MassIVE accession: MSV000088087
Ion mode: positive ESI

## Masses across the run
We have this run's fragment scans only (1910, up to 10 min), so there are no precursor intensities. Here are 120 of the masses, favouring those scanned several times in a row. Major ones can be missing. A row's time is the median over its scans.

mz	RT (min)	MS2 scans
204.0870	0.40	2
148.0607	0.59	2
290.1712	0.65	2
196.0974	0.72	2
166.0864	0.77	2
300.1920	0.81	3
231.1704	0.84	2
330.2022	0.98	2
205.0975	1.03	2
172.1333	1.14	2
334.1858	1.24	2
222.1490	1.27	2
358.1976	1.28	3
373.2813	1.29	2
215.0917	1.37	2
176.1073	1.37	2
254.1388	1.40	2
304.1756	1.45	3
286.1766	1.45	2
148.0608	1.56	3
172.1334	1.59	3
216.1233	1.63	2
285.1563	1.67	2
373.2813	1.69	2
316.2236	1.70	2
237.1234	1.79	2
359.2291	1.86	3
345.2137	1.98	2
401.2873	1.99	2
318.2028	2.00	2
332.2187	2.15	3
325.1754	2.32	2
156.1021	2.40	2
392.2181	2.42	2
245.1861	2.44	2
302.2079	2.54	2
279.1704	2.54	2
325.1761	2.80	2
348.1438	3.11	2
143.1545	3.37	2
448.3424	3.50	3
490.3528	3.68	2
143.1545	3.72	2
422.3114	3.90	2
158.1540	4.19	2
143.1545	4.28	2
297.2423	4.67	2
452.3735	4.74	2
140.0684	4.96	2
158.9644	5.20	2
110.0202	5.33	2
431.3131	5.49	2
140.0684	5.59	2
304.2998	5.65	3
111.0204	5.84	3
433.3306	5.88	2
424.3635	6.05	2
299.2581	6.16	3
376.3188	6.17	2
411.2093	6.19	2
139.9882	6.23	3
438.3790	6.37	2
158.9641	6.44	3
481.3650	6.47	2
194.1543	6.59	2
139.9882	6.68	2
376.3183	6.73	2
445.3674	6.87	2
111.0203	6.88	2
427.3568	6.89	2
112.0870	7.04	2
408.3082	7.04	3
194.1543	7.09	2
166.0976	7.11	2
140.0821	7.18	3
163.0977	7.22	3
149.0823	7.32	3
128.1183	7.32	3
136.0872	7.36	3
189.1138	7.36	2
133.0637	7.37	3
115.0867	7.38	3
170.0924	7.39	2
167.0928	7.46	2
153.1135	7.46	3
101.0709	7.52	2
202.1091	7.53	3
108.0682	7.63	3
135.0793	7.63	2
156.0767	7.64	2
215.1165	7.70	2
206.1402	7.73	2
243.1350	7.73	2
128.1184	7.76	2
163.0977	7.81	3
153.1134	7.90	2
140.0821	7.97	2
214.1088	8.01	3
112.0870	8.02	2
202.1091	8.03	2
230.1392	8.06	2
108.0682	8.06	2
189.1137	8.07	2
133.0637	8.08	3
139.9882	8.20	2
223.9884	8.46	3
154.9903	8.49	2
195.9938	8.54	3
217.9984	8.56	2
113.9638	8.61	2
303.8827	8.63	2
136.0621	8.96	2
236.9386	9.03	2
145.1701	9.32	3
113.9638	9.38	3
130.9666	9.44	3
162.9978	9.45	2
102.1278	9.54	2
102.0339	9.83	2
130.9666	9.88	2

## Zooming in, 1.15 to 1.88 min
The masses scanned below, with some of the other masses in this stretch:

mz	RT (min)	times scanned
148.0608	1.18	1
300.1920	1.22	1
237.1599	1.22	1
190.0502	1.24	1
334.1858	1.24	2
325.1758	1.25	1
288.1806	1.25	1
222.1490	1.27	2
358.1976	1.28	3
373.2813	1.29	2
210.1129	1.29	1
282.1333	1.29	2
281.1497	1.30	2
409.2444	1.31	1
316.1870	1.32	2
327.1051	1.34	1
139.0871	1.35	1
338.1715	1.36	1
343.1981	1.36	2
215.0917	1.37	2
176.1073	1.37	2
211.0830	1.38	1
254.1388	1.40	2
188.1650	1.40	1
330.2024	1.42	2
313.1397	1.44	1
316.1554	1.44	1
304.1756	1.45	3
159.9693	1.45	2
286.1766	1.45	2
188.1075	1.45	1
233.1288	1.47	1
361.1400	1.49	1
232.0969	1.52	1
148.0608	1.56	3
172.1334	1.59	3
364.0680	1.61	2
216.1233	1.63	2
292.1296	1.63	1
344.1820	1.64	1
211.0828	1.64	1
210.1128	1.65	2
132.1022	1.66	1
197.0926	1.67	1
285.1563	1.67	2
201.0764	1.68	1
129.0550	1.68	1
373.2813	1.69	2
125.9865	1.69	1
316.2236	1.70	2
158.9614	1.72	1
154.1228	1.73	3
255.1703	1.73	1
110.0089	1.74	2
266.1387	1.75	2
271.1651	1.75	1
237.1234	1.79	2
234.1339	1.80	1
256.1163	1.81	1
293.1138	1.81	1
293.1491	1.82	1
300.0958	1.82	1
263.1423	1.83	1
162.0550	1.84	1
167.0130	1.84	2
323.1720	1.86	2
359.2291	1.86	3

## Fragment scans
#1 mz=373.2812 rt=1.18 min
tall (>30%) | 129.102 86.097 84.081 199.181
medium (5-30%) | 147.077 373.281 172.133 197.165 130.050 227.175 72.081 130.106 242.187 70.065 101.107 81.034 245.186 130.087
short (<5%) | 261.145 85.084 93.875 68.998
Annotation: C18H37N4O4+; most likely C18H36N4O4 as [M+H]+. No structure assigned. (p = 0.97). Class: Polypeptides.
Fragment ions: 373.281 precursor | 245.186 C12H25N2O3+ | 242.187 C12H24N3O2+ | 227.175 C12H23N2O2+ | 199.181 C11H23N2O+ | 197.165 C11H21N2O+ | 172.133 C9H18NO2+ | 147.077 C5H11N2O3+ | 130.087 C6H12NO2+ | 130.050 C5H8NO3+ | 129.102 C6H13N2O+ | 101.107 C5H13N2+ | 86.097 C5H12N+ | 84.081 C5H10N+ | 81.034 C5H5O+ | 72.081 C4H10N+ | 70.065 C4H8N+
Possible structures for C18H36N4O4 [M+H]+ (probability): Lys-Leu-Leu, CC(C)CC(NC(=O)C(CC(C)C)NC(=O)C(N)CCCCN)C(=O)O: 0.08 | Lys-Leu-Ile, CCC(C)C(NC(=O)C(CC(C)C)NC(=O)C(N)CCCCN)C(=O)O: 0.04 | Lys-Ile-Leu, CCC(C)C(NC(=O)C(N)CCCCN)C(=O)NC(CC(C)C)C(=O)O: 0.04 | Lys-Ile-Ile, CCC(C)C(NC(=O)C(NC(=O)C(N)CCCCN)C(C)CC)C(=O)O: 0.04 | none of these: 0.80

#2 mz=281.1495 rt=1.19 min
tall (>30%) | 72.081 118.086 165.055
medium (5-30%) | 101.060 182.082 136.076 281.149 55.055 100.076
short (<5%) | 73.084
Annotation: Likely Val-Tyr, CC(C)C(N)C(=O)NC(Cc1ccc(O)cc1)C(=O)O or a close isomer (C14H20N2O4, [M+H]+). (p = 0.80). Class: Carboxylic acids and derivatives.
Fragment ions: 281.149 precursor | 182.082 C9H12NO3+ | 165.055 C9H9O3+ | 136.076 C8H10NO+ | 118.086 C5H12NO2+ | 101.060 C5H9O2+ | 100.076 C5H10NO+ | 72.081 C4H10N+ | 55.055 C4H7+

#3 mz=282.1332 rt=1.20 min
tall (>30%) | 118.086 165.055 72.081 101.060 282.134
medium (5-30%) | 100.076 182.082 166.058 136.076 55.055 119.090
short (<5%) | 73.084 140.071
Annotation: Best ion formula, uncertain: C14H20NO5+. (p = 0.64).
Fragment ions: 282.134 precursor | 182.082 C9H12NO3+ | 165.055 C9H9O3+ | 140.071 C7H10NO2+ | 136.076 C8H10NO+ | 118.086 C5H12NO2+ | 101.060 C5H9O2+ | 100.076 C5H10NO+ | 72.081 C4H10N+ | 55.055 C4H7+

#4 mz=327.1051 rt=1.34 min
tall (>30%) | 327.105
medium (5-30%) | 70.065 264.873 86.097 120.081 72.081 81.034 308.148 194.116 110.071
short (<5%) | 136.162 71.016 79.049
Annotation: Fragments with one fitting formula: 120.081 C8H10N+, 110.071 C5H8N3+, 86.097 C5H12N+, 81.034 C5H5O+, 72.081 C4H10N+, 70.065 C4H8N+. Often a marker: 120.081 (phenylalanine immonium), 110.071 (histidine immonium), 86.097 (leucine or isoleucine immonium); isomers are possible. Formula: undetermined. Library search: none.

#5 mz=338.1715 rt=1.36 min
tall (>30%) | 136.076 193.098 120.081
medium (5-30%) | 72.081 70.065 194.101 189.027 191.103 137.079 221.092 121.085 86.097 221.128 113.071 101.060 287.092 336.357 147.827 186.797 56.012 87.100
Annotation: Tentatively Gly-Tyr-Val, CC(C)C(NC(=O)C(Cc1ccc(O)cc1)NC(=O)CN)C(=O)O or a related isomer (C16H23N3O5, [M+H]+). (p = 0.52).
Fragment ions: 221.128 C12H17N2O2+ | 221.092 C11H13N2O3+ | 193.098 C10H13N2O2+ | 191.103 C7H15N2O4+ | 136.076 C8H10NO+ | 120.081 C8H10N+ | 113.071 C5H9N2O+ | 101.060 C5H9O2+ | 86.097 C5H12N+ | 72.081 C4H10N+ | 70.065 C4H8N+ | 56.012 C2H2NO+
Possible structures for C16H23N3O5 [M+H]+ (probability): Gly-Tyr-Val, CC(C)C(NC(=O)C(Cc1ccc(O)cc1)NC(=O)CN)C(=O)O: 0.43 | Tyr-Gly-Val, CC(C)C(NC(=O)CNC(=O)C(N)Cc1ccc(O)cc1)C(=O)O: 0.03 | none of these: 0.54

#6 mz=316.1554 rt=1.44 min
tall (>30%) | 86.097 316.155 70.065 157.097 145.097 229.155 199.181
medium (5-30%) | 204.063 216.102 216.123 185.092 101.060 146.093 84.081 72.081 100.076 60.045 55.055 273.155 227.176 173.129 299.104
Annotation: The ion is C18H22NO4+. This scan alone may not settle the call. (p = 0.91).
Fragment ions: 316.155 precursor | 216.123 C10H18NO4+ | 216.102 C13H14NO2+ | 101.060 C5H9O2+ | 100.076 C5H10NO+ | 86.097 C5H12N+ | 84.081 C5H10N+ | 72.081 C4H10N+ | 70.065 C4H8N+ | 60.045 C2H6NO+ | 55.055 C4H7+

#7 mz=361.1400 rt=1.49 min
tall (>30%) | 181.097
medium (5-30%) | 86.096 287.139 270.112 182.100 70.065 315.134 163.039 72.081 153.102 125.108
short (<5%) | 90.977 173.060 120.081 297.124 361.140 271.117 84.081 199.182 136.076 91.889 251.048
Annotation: C18H21N2O6+; most likely C18H20N2O6 as [M+H]+. No structure assigned. (p = 0.89).
Fragment ions: 361.140 precursor | 315.134 C17H19N2O4+ | 297.124 C17H17N2O3+ | 287.139 C16H19N2O3+ | 270.112 C16H16NO3+ | 181.097 C9H13N2O2+ | 173.060 C11H9O2+ | 163.039 C9H7O3+ | 153.102 C8H13N2O+ | 125.108 C7H13N2+ | 120.081 C8H10N+ | 86.096 C5H12N+ | 72.081 C4H10N+ | 70.065 C4H8N+

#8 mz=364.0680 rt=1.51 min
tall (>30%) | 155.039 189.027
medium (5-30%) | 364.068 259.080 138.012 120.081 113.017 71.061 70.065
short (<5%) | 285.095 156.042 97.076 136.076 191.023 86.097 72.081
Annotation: [M+H]+ of C10H17N7O2S3; best candidate, uncertain: CC1N=C(CCSCc2csc(N=C(N)N)n2)NS(=O)(=O)N1. (p = 0.63). Class: Azoles.
Fragment ions: 364.068 precursor | 285.095 C10H17N6S2+ | 259.080 C8H15N6S2+ | 189.027 C5H9N4S2+ | 155.039 C5H7N4S+ | 138.012 C5H4N3S+ | 113.017 C4H5N2S+ | 97.076 C5H9N2+ | 86.097 C5H12N+ | 71.061 C3H7N2+ | 70.065 C4H8N+
Possible structures for C10H17N7O2S3 [M+H]+ (probability): CC1N=C(CCSCc2csc(N=C(N)N)n2)NS(=O)(=O)N1: 0.63 | none of these: 0.37

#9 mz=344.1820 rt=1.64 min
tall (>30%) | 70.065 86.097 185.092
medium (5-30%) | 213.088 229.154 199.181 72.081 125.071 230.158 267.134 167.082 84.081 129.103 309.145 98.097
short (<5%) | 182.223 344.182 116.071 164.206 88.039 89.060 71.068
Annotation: Tentatively Asp-Pro-Ile, CCC(C)C(NC(=O)C1CCCN1C(=O)C(N)CC(=O)O)C(=O)O or a related isomer (C15H25N3O6, [M+H]+). (p = 0.52).
Fragment ions: 344.182 precursor | 309.145 C15H21N2O5+ | 267.134 C13H19N2O4+ | 229.154 C11H21N2O3+ | 213.088 C9H13N2O4+ | 199.181 C11H23N2O+ | 185.092 C8H13N2O3+ | 167.082 C8H11N2O2+ | 129.103 C6H13N2O+ | 125.071 C6H9N2O+ | 116.071 C5H10NO2+ | 98.097 C6H12N+ | 86.097 C5H12N+ | 84.081 C5H10N+ | 72.081 C4H10N+ | 70.065 C4H8N+
Possible structures for C15H25N3O6 [M+H]+ (probability): Asp-Pro-Ile, CCC(C)C(NC(=O)C1CCCN1C(=O)C(N)CC(=O)O)C(=O)O: 0.24 | Asp-Pro-Leu, CC(C)CC(NC(=O)C1CCCN1C(=O)C(N)CC(=O)O)C(=O)O: 0.16 | none of these: 0.60

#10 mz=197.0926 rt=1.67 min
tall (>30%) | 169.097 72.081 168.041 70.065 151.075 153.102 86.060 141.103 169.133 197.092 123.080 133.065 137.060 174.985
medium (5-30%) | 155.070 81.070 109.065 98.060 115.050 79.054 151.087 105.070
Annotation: Best ion formula, uncertain: C9H13N2O3+. (p = 0.76).
Fragment ions: 197.092 precursor | 169.097 C8H13N2O2+ | 155.070 C8H11O3+ | 153.102 C8H13N2O+ | 151.087 C8H11N2O+ | 141.103 C7H13N2O+ | 137.060 C8H9O2+ | 123.080 C8H11O+ | 115.050 C4H7N2O2+ | 109.065 C7H9O+ | 105.070 C8H9+ | 98.060 C5H8NO+ | 86.060 C4H8NO+ | 81.070 C6H9+ | 79.054 C6H7+ | 72.081 C4H10N+ | 70.065 C4H8N+

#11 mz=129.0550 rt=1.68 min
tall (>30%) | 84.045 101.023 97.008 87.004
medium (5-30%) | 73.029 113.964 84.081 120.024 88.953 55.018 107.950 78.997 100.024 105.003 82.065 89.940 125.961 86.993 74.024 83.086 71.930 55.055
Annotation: Losses from the precursor: C2H4 to 101.023. Fragments with one fitting formula: 101.023 C4H5O3+, 84.045 C4H6NO+, 74.024 C2H4NO2+, 73.029 C3H5O2+, 55.055 C4H7+, 55.018 C3H3O+. Often a marker: 84.045 (glutamate or glutamine fragment); isomers are possible. Formula: undetermined. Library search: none.

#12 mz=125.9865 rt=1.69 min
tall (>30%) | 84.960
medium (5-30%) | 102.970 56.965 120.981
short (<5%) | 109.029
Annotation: Reads as calcium adduct ion (CaC3H4NO2+). (p = 0.65)

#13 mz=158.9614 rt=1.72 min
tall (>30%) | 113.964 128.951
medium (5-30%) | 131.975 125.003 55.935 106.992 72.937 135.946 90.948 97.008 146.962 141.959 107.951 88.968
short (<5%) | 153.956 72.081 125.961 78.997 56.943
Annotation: Reads as salt cluster ion. (p = 0.80)

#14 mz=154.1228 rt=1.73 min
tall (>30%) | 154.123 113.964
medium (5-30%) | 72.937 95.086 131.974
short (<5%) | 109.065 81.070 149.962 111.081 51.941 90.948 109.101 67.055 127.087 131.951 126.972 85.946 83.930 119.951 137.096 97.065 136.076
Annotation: Best ion formula, uncertain: C9H16NO+.

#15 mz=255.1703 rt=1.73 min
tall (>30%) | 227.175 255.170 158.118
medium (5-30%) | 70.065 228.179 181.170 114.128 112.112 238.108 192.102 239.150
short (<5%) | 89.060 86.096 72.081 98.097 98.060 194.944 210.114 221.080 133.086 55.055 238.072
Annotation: Best ion formula, uncertain: C13H23N2O3+. (p = 0.87).
Fragment ions: 255.170 precursor | 227.175 C12H23N2O2+ | 210.114 C11H16NO3+ | 192.102 C11H14NO2+ | 181.170 C11H21N2+ | 158.118 C8H16NO2+ | 114.128 C7H16N+ | 112.112 C7H14N+ | 98.097 C6H12N+ | 98.060 C5H8NO+ | 86.096 C5H12N+ | 72.081 C4H10N+ | 70.065 C4H8N+

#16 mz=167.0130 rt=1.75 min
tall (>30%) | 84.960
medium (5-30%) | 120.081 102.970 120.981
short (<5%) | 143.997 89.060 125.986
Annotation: Reads as calcium adduct ion (CaC5H7N2O2+). (p = 0.86)

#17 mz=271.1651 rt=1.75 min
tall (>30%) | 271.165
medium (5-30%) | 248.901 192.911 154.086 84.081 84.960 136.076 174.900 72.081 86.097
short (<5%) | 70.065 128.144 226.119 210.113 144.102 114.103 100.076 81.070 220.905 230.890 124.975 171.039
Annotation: Best ion formula, uncertain: C13H23N2O4+. This scan alone may not settle the call. (p = 0.76).
Fragment ions: 271.165 precursor | 226.119 C12H18O4+• | 210.113 C11H16NO3+ | 154.086 C8H12NO2+ | 144.102 C7H14NO2+ | 136.076 C8H10NO+ | 128.144 C8H18N+ | 100.076 C5H10NO+ | 86.097 C5H12N+ | 84.081 C5H10N+ | 81.070 C6H9+ | 72.081 C4H10N+ | 70.065 C4H8N+

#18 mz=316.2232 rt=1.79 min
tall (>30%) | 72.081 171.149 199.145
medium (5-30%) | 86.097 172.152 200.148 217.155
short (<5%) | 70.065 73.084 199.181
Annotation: Likely CC(C)C(N)C(=O)NC(C(=O)NC(C(=O)O)C(C)C)C(C)C or a close isomer (C15H29N3O4, [M+H]+). (p = 0.71). Class: Polypeptides.
Fragment ions: 217.155 C10H21N2O3+ | 199.145 C10H19N2O2+ | 171.149 C9H19N2O+ | 86.097 C5H12N+ | 72.081 C4H10N+ | 70.065 C4H8N+

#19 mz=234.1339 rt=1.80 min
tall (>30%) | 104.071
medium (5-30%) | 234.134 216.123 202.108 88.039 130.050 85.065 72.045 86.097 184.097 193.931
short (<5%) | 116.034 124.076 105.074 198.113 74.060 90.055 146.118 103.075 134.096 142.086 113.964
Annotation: [M+H]+ of C10H19NO5; best candidate, uncertain: Methyl pantothenate, COC(=O)CCNC(=O)C(O)C(C)(C)CO. (p = 0.63). Class: Carboxylic acids and derivatives.
Fragment ions: 234.134 precursor | 216.123 C10H18NO4+ | 202.108 C9H16NO4+ | 184.097 C9H14NO3+ | 130.050 C5H8NO3+ | 124.076 C7H10NO+ | 116.034 C4H6NO3+ | 104.071 C4H10NO2+ | 88.039 C3H6NO2+ | 86.097 C5H12N+ | 85.065 C5H9O+ | 72.045 C3H6NO+
Possible structures for C10H19NO5 [M+H]+ (probability): Methyl pantothenate, COC(=O)CCNC(=O)C(O)C(C)(C)CO: 0.63 | none of these: 0.37

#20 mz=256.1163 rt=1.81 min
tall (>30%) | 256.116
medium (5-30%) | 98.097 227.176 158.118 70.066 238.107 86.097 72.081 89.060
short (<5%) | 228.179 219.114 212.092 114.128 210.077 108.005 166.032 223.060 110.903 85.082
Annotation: Appears at about the same time as scan 19, and together they fit one molecule, C10H19NO5, as [M+H]+ there and [M+Na]+ here. [M+Na]+ of C10H19NO5; best candidate, uncertain: Methyl pantothenate, COC(=O)CCNC(=O)C(O)C(C)(C)CO. (p = 0.58). Class: Carboxylic acids and derivatives. This ion alone may not settle the call.
Fragment ions: 256.116 precursor | 158.118 C8H16NO2+ | 114.128 C7H16N+ | 108.005 C3H3NNaO2+ | 98.097 C6H12N+ | 89.060 C4H9O2+ | 86.097 C5H12N+ | 72.081 C4H10N+ | 70.066 C4H8N+

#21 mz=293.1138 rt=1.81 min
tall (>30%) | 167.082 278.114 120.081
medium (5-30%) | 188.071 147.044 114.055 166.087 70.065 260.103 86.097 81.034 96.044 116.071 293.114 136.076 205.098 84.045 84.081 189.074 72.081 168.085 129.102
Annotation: Best ion formula, uncertain: C14H17N2O5+. (p = 0.53).
Fragment ions: 293.114 precursor | 205.098 C11H13N2O2+ | 188.071 C11H10NO2+ | 167.082 C8H11N2O2+ | 166.087 C9H12NO2+ | 147.044 C9H7O2+ | 136.076 C8H10NO+ | 129.102 C6H13N2O+ | 120.081 C8H10N+ | 116.071 C5H10NO2+ | 114.055 C5H8NO2+ | 96.044 C5H6NO+ | 86.097 C5H12N+ | 84.081 C5H10N+ | 84.045 C4H6NO+ | 81.034 C5H5O+ | 72.081 C4H10N+ | 70.065 C4H8N+

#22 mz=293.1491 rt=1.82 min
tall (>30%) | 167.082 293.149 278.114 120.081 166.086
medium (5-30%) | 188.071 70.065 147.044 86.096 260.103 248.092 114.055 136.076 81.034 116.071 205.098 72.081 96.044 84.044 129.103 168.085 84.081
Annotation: Best ion formula, uncertain: C15H21N2O4+. (p = 0.81).
Fragment ions: 293.149 precursor | 248.092 C13H14NO4+ | 205.098 C11H13N2O2+ | 188.071 C11H10NO2+ | 167.082 C8H11N2O2+ | 166.086 C9H12NO2+ | 147.044 C9H7O2+ | 136.076 C8H10NO+ | 129.103 C6H13N2O+ | 120.081 C8H10N+ | 116.071 C5H10NO2+ | 114.055 C5H8NO2+ | 96.044 C5H6NO+ | 86.096 C5H12N+ | 84.081 C5H10N+ | 84.044 C4H6NO+ | 81.034 C5H5O+ | 72.081 C4H10N+ | 70.065 C4H8N+

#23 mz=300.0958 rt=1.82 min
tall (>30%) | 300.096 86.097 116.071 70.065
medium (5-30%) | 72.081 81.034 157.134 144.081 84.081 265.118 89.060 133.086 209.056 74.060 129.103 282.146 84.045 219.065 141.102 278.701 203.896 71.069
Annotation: C13H15N3NaO4+; most likely C13H15N3O4 as [M+Na]+. No structure assigned. This ion alone may not settle the call. (p = 0.81).
Fragment ions: 300.096 precursor | 219.065 C12H11O4+ | 209.056 C9H9N2O4+ | 144.081 C10H10N+ | 141.102 C7H13N2O+ | 116.071 C5H10NO2+ | 89.060 C4H9O2+ | 86.097 C5H12N+ | 84.081 C5H10N+ | 84.045 C4H6NO+ | 81.034 C5H5O+ | 74.060 C3H8NO+ | 72.081 C4H10N+ | 70.065 C4H8N+

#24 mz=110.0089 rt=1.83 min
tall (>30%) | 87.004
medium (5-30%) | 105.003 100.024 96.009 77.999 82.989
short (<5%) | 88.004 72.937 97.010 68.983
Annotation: Reads as magnesium adduct ion (MgC3H4NO2+). (p = 0.94)

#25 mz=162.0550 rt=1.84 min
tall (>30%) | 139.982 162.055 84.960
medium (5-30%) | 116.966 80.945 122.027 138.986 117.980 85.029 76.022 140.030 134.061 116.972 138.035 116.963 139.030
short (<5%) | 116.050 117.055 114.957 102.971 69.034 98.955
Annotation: Best ion formula, uncertain: C9H8NO2+. Some main peaks are unassigned, so the spectrum may be mixed.

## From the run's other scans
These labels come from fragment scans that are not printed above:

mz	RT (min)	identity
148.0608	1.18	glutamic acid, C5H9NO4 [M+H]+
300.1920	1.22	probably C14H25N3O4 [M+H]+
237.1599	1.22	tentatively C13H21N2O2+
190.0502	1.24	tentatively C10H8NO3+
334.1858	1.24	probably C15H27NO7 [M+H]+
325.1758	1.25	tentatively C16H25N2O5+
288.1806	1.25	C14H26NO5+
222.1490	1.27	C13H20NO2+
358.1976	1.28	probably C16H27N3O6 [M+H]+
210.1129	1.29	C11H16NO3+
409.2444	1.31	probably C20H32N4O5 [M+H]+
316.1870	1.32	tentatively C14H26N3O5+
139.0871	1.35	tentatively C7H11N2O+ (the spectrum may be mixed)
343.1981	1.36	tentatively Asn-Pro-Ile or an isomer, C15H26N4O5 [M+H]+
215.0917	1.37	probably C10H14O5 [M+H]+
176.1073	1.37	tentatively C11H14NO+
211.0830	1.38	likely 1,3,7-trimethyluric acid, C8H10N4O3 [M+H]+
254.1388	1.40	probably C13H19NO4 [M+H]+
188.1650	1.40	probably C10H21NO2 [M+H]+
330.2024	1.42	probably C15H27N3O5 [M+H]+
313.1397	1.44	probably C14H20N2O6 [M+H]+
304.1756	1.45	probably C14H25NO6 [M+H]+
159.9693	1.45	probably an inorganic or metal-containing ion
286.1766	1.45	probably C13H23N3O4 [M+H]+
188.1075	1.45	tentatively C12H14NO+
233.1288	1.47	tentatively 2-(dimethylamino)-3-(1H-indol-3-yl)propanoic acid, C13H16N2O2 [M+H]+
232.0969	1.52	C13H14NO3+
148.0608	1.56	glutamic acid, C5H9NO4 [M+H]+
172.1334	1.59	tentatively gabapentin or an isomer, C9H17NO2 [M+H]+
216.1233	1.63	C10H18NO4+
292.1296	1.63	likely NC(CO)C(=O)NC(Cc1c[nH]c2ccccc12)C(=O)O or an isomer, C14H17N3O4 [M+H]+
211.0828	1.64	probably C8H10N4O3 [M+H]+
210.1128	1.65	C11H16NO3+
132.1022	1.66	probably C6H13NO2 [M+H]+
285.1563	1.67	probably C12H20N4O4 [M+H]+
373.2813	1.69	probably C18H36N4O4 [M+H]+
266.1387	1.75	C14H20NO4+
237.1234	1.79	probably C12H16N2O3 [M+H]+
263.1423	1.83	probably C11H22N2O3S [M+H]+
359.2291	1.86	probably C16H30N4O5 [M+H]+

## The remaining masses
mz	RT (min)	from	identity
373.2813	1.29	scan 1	probably C18H36N4O4 [M+H]+
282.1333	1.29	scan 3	tentatively C14H20NO5+
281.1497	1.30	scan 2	likely Val-Tyr or an isomer, C14H20N2O4 [M+H]+
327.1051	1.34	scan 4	unknown
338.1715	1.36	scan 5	tentatively Gly-Tyr-Val or an isomer, C16H23N3O5 [M+H]+
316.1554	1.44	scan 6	probably C18H22NO4+
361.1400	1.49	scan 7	probably C18H20N2O6 [M+H]+
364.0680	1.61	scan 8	tentatively CC1N=C(CCSCc2csc(N=C(N)N)n2)NS(=O)(=O)N1, C10H17N7O2S3 [M+H]+
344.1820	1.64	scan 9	tentatively Asp-Pro-Ile or an isomer, C15H25N3O6 [M+H]+
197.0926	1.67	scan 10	tentatively C9H13N2O3+
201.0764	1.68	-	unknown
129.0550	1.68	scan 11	unknown
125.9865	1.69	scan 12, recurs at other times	probably a calcium adduct ion (perhaps background, or a peak's tail)
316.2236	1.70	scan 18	likely CC(C)C(N)C(=O)NC(C(=O)NC(C(=O)O)C(C)C)C(C)C or an isomer, C15H29N3O4 [M+H]+
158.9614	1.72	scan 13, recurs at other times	probably a salt cluster ion (perhaps background, or a peak's tail)
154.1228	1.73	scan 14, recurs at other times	tentatively C9H16NO+ (perhaps background, or a peak's tail)
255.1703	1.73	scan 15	tentatively C13H23N2O3+
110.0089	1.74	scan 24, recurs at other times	probably a magnesium adduct ion (perhaps background, or a peak's tail)
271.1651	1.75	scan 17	tentatively C13H23N2O4+
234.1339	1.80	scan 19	tentatively Methyl pantothenate, C10H19NO5 [M+H]+
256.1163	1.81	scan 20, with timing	probably [M+Na]+ of the molecule that gives 234.1339 (tentatively Methyl pantothenate)
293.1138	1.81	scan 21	tentatively C14H17N2O5+
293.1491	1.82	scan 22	tentatively C15H21N2O4+
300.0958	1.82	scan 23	probably C13H15N3O4 [M+Na]+
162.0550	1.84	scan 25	tentatively C9H8NO2+ (the spectrum may be mixed)
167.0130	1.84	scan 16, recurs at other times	probably a calcium adduct ion (perhaps background, or a peak's tail)
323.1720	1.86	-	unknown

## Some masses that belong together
- At 1.80 min, 2 masses probably come from one molecule, tentatively Methyl pantothenate (C10H19NO5): 234.1339 [M+H]+ and 256.1163 [M+Na]+.